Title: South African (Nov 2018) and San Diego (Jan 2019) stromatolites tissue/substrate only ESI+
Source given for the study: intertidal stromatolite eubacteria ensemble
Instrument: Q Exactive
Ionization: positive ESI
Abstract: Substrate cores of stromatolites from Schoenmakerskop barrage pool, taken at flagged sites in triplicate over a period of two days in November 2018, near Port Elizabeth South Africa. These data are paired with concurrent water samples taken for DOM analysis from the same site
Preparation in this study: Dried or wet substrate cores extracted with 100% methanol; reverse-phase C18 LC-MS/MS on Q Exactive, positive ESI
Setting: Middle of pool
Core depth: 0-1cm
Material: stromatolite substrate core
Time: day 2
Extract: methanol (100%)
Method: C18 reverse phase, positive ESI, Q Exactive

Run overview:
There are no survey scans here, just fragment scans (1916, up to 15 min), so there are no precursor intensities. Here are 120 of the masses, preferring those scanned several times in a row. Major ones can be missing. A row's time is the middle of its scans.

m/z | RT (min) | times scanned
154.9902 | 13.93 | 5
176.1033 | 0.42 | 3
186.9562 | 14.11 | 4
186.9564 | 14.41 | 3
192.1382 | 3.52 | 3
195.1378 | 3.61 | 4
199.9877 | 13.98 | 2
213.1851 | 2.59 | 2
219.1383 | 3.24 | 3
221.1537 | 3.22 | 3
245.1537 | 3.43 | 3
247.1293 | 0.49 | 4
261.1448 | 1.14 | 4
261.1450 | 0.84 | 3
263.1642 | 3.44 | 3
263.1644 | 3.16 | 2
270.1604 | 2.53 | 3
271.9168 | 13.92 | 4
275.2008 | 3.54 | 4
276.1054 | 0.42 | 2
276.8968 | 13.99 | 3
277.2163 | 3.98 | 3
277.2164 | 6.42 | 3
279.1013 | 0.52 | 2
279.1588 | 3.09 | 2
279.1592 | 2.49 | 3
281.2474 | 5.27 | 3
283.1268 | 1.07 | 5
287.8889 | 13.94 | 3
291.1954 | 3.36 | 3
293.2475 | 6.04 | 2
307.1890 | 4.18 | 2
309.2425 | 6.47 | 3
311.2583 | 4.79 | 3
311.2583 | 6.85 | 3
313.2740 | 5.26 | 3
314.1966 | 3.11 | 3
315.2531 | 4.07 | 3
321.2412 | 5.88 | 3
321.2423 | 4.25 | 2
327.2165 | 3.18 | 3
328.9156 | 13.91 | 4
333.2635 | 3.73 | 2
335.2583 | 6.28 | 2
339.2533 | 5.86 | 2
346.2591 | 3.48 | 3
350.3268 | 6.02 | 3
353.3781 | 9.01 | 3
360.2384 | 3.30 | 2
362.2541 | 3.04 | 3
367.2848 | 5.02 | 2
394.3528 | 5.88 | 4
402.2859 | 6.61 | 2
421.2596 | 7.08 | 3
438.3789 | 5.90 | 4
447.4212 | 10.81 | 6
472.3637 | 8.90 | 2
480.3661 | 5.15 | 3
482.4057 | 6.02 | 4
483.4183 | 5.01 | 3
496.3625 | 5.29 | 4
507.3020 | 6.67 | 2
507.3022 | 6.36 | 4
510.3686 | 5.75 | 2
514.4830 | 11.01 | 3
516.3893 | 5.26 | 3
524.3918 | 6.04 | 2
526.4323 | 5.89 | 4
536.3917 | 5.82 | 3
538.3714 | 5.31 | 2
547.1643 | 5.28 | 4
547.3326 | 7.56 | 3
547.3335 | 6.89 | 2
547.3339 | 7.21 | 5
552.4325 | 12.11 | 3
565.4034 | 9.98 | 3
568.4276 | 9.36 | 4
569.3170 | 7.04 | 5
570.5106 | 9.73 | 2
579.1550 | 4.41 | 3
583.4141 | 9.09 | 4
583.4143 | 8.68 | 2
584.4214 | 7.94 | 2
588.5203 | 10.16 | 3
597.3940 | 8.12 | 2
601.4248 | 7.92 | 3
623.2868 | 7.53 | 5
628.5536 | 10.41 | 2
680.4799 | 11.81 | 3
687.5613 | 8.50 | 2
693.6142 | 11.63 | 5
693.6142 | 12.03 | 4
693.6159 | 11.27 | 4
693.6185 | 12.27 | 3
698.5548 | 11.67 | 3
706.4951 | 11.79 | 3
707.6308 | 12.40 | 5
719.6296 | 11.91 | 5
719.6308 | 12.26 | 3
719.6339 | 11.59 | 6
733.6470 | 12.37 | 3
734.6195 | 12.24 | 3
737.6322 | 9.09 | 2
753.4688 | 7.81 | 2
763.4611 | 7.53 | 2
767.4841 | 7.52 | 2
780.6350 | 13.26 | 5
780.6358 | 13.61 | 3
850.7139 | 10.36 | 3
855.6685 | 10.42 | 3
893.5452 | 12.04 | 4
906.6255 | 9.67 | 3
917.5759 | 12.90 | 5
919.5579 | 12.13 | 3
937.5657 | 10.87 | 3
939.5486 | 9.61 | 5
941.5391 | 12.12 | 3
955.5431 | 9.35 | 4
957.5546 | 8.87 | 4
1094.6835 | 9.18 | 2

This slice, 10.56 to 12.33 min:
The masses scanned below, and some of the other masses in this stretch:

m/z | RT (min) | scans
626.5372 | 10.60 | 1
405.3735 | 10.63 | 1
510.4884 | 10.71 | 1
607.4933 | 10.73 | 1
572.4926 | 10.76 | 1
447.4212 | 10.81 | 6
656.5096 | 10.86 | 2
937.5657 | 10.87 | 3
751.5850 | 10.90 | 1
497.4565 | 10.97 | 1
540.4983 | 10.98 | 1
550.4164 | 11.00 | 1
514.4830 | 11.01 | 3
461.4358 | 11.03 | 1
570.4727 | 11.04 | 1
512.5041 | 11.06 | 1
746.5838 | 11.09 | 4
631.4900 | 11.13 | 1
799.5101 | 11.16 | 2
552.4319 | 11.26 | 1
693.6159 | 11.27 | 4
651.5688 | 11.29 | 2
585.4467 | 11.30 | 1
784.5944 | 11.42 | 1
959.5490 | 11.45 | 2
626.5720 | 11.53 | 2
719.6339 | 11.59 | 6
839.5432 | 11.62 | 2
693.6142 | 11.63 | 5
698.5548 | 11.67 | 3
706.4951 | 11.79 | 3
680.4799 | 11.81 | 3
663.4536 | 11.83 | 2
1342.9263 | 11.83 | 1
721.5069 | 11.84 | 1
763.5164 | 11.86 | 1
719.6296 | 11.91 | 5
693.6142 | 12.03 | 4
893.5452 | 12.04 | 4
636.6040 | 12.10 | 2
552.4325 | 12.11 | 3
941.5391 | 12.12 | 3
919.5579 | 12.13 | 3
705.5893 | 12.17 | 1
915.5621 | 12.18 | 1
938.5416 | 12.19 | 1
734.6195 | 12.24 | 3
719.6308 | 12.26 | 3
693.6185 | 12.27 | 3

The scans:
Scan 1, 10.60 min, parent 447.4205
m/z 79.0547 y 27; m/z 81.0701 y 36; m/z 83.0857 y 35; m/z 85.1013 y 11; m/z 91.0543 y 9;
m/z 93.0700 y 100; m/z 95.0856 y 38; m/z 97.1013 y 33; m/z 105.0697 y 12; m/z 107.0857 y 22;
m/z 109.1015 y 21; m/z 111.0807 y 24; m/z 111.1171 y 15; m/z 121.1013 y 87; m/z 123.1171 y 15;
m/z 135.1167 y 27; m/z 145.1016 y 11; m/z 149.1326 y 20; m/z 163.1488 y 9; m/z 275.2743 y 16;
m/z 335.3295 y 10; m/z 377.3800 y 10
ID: Tentative composition C30H55O2+. Confidence 0.77.
Peaks: 335.3295: C23H43O+ | 275.2743: C20H35+ | 163.1488: C12H19+ | 149.1326: C11H17+ | 145.1016: C11H13+ | 135.1167: C10H15+ | 123.1171: C9H15+ | 111.1171: C8H15+ | 111.0807: C7H11O+ | 109.1015: C8H13+ | 107.0857: C8H11+ | 105.0697: C8H9+ | 97.1013: C7H13+ | 95.0856: C7H11+ | 93.0700: C7H9+ | 91.0543: C7H7+ | 85.1013: C6H13+ | 83.0857: C6H11+ | 81.0701: C6H9+ | 79.0547: C6H7+

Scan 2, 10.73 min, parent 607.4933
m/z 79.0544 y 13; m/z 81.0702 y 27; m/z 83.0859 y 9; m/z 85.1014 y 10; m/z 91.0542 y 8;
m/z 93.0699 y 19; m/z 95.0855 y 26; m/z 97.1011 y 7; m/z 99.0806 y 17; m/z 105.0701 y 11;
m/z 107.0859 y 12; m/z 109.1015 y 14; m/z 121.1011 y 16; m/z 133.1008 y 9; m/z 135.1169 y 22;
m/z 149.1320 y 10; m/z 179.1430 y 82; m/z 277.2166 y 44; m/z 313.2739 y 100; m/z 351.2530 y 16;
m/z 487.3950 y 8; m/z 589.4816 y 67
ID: Tentative composition C37H67O6+.
Peaks: 589.4816: C37H65O5+ | 351.2530: C21H35O4+ | 313.2739: C19H37O3+ | 277.2166: C18H29O2+ | 179.1430: C12H19O+ | 149.1320: C11H17+ | 135.1169: C10H15+ | 133.1008: C10H13+ | 109.1015: C8H13+ | 107.0859: C8H11+ | 105.0701: C8H9+ | 99.0806: C6H11O+ | 97.1011: C7H13+ | 95.0855: C7H11+ | 93.0699: C7H9+ | 91.0542: C7H7+ | 85.1014: C6H13+ | 83.0859: C6H11+ | 81.0702: C6H9+ | 79.0544: C6H7+

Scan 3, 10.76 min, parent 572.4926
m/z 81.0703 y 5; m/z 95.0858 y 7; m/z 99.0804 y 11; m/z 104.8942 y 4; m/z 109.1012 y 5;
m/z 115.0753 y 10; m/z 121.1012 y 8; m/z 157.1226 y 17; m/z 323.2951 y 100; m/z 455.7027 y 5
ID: Small ions: 157.1226 C9H17O2+, 115.0753 C6H11O2+, 99.0804 C6H11O+, 95.0858 C7H11+, 81.0703 C6H9+.

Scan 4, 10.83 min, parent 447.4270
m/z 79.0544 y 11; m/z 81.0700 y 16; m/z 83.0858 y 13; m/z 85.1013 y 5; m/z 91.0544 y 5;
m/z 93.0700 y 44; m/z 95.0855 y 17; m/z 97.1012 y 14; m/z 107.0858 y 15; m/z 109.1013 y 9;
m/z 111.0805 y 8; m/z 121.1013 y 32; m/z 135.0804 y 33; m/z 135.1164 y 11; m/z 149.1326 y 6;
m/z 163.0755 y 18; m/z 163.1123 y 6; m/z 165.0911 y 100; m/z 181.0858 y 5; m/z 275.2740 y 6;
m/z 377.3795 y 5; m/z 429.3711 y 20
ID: Small ions: 163.1123 C11H15O+, 149.1326 C11H17+, 135.1164 C10H15+, 135.0804 C9H11O+, 111.0805 C7H11O+, 109.1013 C8H13+, 107.0858 C8H11+, 97.1012 C7H13+, 95.0855 C7H11+, 93.0700 C7H9+, 91.0544 C7H7+, 83.0858 C6H11+, 81.0700 C6H9+, 79.0544 C6H7+.

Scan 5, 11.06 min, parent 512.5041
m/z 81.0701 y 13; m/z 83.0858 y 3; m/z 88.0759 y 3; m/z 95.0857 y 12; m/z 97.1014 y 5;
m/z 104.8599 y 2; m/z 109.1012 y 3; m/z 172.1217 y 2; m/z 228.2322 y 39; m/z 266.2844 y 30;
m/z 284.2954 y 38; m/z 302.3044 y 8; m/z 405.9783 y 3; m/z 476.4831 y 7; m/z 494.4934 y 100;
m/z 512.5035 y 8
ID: C32H65NO3, seen as [M+H]+: Cer 32:0;O2.
Peaks: 512.5035: C32H66NO3+ (precursor) | 494.4934: C32H64NO2+ | 476.4831: C32H62NO+ | 302.3044: C18H40NO2+ | 284.2954: C18H38NO+ | 266.2844: C18H36N+ | 228.2322: C14H30NO+ | 109.1012: C8H13+ | 97.1014: C7H13+ | 95.0857: C7H11+

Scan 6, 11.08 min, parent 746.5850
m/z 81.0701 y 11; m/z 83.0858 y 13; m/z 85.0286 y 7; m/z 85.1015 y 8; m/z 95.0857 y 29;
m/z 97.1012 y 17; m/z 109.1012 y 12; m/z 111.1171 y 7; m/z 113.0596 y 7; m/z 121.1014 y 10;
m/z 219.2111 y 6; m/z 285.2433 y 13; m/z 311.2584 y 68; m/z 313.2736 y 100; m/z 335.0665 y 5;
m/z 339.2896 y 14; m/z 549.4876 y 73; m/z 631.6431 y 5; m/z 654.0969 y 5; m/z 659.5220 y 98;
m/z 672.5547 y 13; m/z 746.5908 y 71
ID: Small ions: 113.0596 C6H9O2+, 111.1171 C8H15+, 109.1012 C8H13+, 97.1012 C7H13+, 95.0857 C7H11+, 85.1015 C6H13+, 85.0286 C4H5O2+, 83.0858 C6H11+, 81.0701 C6H9+. Ranked ion formulas (unconfirmed): C45H81NO5P+, score 0.24.

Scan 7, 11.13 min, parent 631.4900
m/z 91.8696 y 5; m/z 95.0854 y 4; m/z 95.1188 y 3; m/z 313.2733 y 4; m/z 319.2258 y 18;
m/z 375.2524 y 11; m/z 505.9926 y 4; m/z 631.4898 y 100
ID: Ion C37H68NaO6+, likely [M+Na]+ of C37H68O6; structure open. Confidence 0.95. Class: Glycerolipids.
Peaks: 631.4898: C37H68NaO6+ (precursor) | 313.2733: C19H37O3+ | 95.0854: C7H11+

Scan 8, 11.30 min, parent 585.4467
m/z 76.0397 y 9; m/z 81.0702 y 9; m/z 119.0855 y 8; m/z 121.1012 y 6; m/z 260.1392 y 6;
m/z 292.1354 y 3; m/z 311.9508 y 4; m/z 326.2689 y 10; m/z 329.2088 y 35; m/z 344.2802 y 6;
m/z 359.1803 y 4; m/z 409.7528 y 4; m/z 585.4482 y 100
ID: Small ions: 119.0855 C9H11+, 81.0702 C6H9+, 76.0397 C2H6NO2+.

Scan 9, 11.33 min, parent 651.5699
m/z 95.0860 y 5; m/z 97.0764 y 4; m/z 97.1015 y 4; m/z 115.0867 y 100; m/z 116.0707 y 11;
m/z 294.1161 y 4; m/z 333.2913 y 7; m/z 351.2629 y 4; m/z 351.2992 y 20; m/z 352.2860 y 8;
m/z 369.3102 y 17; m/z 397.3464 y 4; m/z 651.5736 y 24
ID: Ion C39H75N2O5+, likely [M+H]+ of C39H74N2O5; structure open. Confidence 0.97. Class: Carboxylic acids and derivatives.
Chance of each structure for C39H74N2O5 [M+H]+: CCCCCCCCC=CCCCCCCCC(=O)OC(CCCCCCCCCCCCC)CC(=O)NC(CCCN)C(=O)O (in silico) (9%) | CCCCCCCCC=CCCCCCCCC(=O)OC(CCCCCCCC)CCCCCCC(=O)NC(CCCN)C(=O)O (7%) | other (84%)
Peaks: 651.5736: C39H75N2O5+ (precursor) | 369.3102: C21H41N2O3+ | 352.2860: C21H38NO3+ | 351.2992: C21H39N2O2+ | 333.2913: C21H37N2O+ | 116.0707: C5H10NO2+ | 115.0867: C5H11N2O+ | 97.1015: C7H13+ | 97.0764: C5H9N2+ | 95.0860: C7H11+

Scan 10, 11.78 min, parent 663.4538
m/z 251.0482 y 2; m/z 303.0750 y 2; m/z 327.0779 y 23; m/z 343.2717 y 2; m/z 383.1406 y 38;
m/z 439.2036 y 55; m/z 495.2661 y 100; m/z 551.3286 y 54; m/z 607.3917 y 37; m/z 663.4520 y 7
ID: Tris(2,4-di-tert-butylphenyl)phosphate, C42H63O4P, [M+H]+, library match (level 2). SMILES CC(C)(C)c1ccc(OP(=O)(Oc2ccc(C(C)(C)C)cc2C(C)(C)C)Oc2ccc(C(C)(C)C)cc2C(C)(C)C)c(C(C)(C)C)c1. (Organic acids and derivatives / Organic phosphoric acids and derivatives).
Peaks: 663.4520: C42H64O4P+ (precursor) | 607.3917: C38H56O4P+ | 551.3286: C34H48O4P+ | 495.2661: C30H40O4P+ | 439.2036: C26H32O4P+ | 383.1406: C22H24O4P+

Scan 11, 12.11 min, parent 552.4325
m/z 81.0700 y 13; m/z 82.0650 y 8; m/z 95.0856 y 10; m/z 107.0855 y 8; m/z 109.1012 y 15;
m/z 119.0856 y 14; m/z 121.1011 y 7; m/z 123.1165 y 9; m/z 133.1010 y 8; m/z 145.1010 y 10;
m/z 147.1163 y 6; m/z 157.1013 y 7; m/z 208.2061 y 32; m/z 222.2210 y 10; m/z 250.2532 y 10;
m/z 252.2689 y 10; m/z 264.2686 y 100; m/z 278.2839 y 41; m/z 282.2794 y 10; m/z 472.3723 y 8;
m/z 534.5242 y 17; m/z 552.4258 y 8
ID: Small ions: 157.1013 C12H13+, 147.1163 C11H15+, 145.1010 C11H13+, 133.1010 C10H13+, 123.1165 C9H15+, 119.0856 C9H11+, 109.1012 C8H13+, 107.0855 C8H11+, 95.0856 C7H11+, 82.0650 C5H8N+, 81.0700 C6H9+.

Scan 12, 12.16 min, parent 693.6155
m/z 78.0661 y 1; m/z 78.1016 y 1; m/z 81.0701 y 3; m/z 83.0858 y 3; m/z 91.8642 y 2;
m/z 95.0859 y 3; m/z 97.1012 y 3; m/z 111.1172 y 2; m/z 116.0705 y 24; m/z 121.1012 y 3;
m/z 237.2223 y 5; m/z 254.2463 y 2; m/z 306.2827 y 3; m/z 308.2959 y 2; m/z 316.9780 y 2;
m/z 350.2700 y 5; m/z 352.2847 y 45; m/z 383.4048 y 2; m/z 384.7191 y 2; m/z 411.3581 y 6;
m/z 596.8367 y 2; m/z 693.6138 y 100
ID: Small ions: 116.0705 C5H10NO2+, 97.1012 C7H13+, 95.0859 C7H11+, 83.0858 C6H11+, 81.0701 C6H9+. Ranked ion formulas (unconfirmed): C42H81N2O5+, score 0.34.

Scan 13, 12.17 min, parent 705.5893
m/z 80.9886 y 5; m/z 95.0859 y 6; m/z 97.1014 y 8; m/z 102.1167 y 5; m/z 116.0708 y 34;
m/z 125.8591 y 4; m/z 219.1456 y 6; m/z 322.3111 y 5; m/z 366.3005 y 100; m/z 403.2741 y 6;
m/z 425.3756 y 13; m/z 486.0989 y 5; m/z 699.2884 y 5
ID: Small ions: 116.0708 C5H10NO2+, 97.1014 C7H13+, 95.0859 C7H11+. Ranked ion formulas (unconfirmed): C39H82N2O6P+, score 0.27.

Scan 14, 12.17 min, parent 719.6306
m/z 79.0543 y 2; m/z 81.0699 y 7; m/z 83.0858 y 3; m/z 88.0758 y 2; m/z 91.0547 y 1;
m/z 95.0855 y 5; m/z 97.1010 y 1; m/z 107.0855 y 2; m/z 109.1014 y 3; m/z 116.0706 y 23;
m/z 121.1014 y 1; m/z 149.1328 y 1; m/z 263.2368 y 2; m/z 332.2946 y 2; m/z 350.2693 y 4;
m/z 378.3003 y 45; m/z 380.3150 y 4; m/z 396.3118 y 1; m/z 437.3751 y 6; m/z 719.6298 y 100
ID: Tentative composition C44H83N2O5+. Confidence 0.52.
Peaks: 719.6298: C44H83N2O5+ (precursor) | 437.3751: C26H49N2O3+ | 380.3150: C23H42NO3+ | 378.3003: C23H40NO3+ | 350.2693: C21H36NO3+ | 332.2946: C22H38NO+ | 263.2368: C18H31O+ | 116.0706: C5H10NO2+ | 109.1014: C8H13+ | 95.0855: C7H11+ | 83.0858: C6H11+ | 81.0699: C6H9+ | 79.0543: C6H7+

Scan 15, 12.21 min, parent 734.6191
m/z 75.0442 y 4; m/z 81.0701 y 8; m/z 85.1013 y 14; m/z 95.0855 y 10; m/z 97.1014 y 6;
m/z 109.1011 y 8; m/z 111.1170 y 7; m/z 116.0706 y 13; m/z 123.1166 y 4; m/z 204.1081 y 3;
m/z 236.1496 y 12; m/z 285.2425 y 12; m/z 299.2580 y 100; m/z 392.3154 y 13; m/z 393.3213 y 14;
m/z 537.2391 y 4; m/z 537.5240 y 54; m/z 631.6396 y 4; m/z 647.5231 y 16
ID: Small ions: 116.0706 C5H10NO2+, 111.1170 C8H15+, 109.1011 C8H13+, 97.1014 C7H13+, 95.0855 C7H11+, 85.1013 C6H13+, 81.0701 C6H9+. Ranked ion formulas (unconfirmed): C40H85N3O6P+, score 0.09.

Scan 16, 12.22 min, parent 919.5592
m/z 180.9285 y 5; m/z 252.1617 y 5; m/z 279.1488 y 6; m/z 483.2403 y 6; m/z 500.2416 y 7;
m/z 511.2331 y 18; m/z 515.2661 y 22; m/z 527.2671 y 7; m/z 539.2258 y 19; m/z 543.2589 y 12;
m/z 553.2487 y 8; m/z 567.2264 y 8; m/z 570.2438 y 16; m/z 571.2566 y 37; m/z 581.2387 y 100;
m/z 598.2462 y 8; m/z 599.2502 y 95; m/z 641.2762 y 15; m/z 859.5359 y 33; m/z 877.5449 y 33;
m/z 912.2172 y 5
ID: Tentative composition C55H75N4O8+. Confidence 0.63.
Peaks: 877.5449: C53H73N4O7+ | 859.5359: C53H71N4O6+ | 641.2762: C36H39N3O8+• | 599.2502: C33H35N4O7+ | 598.2462: C35H36NO8+ | 581.2387: C33H33N4O6+ | 571.2566: C32H35N4O6+ | 543.2589: C31H35N4O5+ | 539.2258: C28H33N3O8+• | 483.2403: C29H31N4O3+ | 279.1488: C18H19N2O+

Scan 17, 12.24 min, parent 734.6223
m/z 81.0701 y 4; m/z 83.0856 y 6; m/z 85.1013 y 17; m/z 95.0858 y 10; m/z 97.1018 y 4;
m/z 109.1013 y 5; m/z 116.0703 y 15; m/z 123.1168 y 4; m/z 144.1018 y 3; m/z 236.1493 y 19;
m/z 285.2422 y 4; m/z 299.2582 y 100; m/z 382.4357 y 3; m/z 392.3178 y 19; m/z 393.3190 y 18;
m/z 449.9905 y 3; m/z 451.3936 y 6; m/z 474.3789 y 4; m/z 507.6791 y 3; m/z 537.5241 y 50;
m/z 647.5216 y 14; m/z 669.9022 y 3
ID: Small ions: 116.0703 C5H10NO2+, 95.0858 C7H11+, 85.1013 C6H13+, 83.0856 C6H11+.

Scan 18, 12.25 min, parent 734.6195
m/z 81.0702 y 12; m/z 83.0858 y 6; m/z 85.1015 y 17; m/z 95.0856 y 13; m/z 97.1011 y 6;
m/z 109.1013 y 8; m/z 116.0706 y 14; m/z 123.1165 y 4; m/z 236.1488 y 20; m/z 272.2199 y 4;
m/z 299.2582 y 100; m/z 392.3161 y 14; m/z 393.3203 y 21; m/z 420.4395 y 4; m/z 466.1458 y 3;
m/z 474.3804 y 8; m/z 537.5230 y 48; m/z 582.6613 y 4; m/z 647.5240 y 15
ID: Small ions: 116.0706 C5H10NO2+, 109.1013 C8H13+, 97.1011 C7H13+, 95.0856 C7H11+, 85.1015 C6H13+, 83.0858 C6H11+, 81.0702 C6H9+.

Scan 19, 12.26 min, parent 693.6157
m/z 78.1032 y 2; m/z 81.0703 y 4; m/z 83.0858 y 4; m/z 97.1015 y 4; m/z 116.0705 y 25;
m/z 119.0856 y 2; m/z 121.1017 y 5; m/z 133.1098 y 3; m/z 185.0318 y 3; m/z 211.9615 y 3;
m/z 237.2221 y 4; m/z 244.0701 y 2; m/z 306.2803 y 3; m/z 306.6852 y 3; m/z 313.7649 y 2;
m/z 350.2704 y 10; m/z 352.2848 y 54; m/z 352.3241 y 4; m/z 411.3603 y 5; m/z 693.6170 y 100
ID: Small ions: 116.0705 C5H10NO2+, 97.1015 C7H13+, 83.0858 C6H11+, 81.0703 C6H9+. Ranked ion formulas (unconfirmed): C42H81N2O5+, score 0.25.

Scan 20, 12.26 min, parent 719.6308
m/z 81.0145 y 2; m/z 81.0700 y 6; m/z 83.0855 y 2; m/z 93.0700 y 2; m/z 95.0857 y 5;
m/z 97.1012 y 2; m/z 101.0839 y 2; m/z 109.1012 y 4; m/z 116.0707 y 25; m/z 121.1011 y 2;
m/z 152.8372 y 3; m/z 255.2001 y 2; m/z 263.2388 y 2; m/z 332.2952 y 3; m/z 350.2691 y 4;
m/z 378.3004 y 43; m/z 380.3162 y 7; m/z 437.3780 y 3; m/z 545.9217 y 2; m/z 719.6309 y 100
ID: Tentative composition C44H83N2O5+. Confidence 0.52.
Peaks: 719.6309: C44H83N2O5+ (precursor) | 380.3162: C23H42NO3+ | 378.3004: C23H40NO3+ | 350.2691: C21H36NO3+ | 332.2952: C22H38NO+ | 116.0707: C5H10NO2+ | 109.1012: C8H13+ | 97.1012: C7H13+ | 95.0857: C7H11+ | 93.0700: C7H9+ | 83.0855: C6H11+ | 81.0700: C6H9+

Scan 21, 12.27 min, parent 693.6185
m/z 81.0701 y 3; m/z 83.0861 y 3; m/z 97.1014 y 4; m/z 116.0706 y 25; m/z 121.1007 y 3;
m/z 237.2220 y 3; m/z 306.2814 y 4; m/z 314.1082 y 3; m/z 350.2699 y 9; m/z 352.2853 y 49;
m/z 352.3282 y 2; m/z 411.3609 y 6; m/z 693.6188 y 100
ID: Small ions: 116.0706 C5H10NO2+, 97.1014 C7H13+, 83.0861 C6H11+, 81.0701 C6H9+.

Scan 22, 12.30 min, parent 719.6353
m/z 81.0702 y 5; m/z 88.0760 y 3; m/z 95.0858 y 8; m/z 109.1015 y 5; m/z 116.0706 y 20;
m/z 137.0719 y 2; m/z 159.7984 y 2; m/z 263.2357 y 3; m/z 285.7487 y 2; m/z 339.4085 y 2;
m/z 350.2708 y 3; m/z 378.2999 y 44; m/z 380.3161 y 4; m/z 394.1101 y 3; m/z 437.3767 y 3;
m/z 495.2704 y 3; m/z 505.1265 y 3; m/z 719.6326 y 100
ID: Small ions: 116.0706 C5H10NO2+, 109.1015 C8H13+, 95.0858 C7H11+, 88.0760 C4H10NO+, 81.0702 C6H9+.

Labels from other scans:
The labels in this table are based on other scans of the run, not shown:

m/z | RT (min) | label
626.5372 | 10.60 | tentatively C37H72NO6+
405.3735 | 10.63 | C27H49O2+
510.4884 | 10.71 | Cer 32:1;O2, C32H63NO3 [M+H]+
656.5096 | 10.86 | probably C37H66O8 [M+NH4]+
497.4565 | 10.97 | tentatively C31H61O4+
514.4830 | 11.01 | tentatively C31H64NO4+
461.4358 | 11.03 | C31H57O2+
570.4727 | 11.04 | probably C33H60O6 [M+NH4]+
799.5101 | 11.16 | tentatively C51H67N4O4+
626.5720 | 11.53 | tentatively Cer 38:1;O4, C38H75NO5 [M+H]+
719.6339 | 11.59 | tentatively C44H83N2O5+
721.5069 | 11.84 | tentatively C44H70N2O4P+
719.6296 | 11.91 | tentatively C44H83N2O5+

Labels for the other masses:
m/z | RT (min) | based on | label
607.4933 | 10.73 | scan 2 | tentatively C37H67O6+
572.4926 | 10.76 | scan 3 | unlabelled
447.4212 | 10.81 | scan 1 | tentatively C30H55O2+
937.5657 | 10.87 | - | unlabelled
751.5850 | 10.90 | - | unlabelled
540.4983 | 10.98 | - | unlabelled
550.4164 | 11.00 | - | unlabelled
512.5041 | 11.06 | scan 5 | putatively Cer 32:0;O2, C32H65NO3 [M+H]+
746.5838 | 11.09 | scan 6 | unlabelled
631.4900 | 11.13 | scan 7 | probably C37H68O6 [M+Na]+
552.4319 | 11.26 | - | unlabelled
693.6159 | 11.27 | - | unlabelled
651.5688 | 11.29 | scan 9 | probably C39H74N2O5 [M+H]+
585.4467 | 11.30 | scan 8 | unlabelled
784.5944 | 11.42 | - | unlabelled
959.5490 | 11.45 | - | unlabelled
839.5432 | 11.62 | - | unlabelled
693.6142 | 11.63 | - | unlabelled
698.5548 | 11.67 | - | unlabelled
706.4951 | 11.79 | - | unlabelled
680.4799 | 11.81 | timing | probably [M+NH4]+ of the molecule that gives 663.4536 (putatively Tris(2,4-di-tert-butylphenyl)phosphate), usually a lab contaminant
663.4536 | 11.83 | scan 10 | putatively Tris(2,4-di-tert-butylphenyl)phosphate, C42H63O4P [M+H]+, usually a lab contaminant
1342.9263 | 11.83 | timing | probably [2M+NH4]+ of the molecule that gives 663.4536 (putatively Tris(2,4-di-tert-butylphenyl)phosphate), usually a lab contaminant
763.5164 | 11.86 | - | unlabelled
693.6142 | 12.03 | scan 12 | unlabelled
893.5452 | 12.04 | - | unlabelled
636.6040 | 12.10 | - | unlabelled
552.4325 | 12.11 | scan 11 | unlabelled
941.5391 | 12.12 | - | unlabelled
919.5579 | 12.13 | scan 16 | tentatively C55H75N4O8+
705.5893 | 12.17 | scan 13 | unlabelled
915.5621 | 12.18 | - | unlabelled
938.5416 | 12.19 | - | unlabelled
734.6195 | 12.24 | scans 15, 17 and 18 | unlabelled
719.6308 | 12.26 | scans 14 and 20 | tentatively C44H83N2O5+
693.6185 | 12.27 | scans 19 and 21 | unlabelled

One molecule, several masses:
- At 11.83 min, 3 masses probably come from one molecule, putatively Tris(2,4-di-tert-butylphenyl)phosphate (C42H63O4P), usually a lab contaminant: 663.4536 [M+H]+, 680.4799 [M+NH4]+ and 1342.9263 [2M+NH4]+.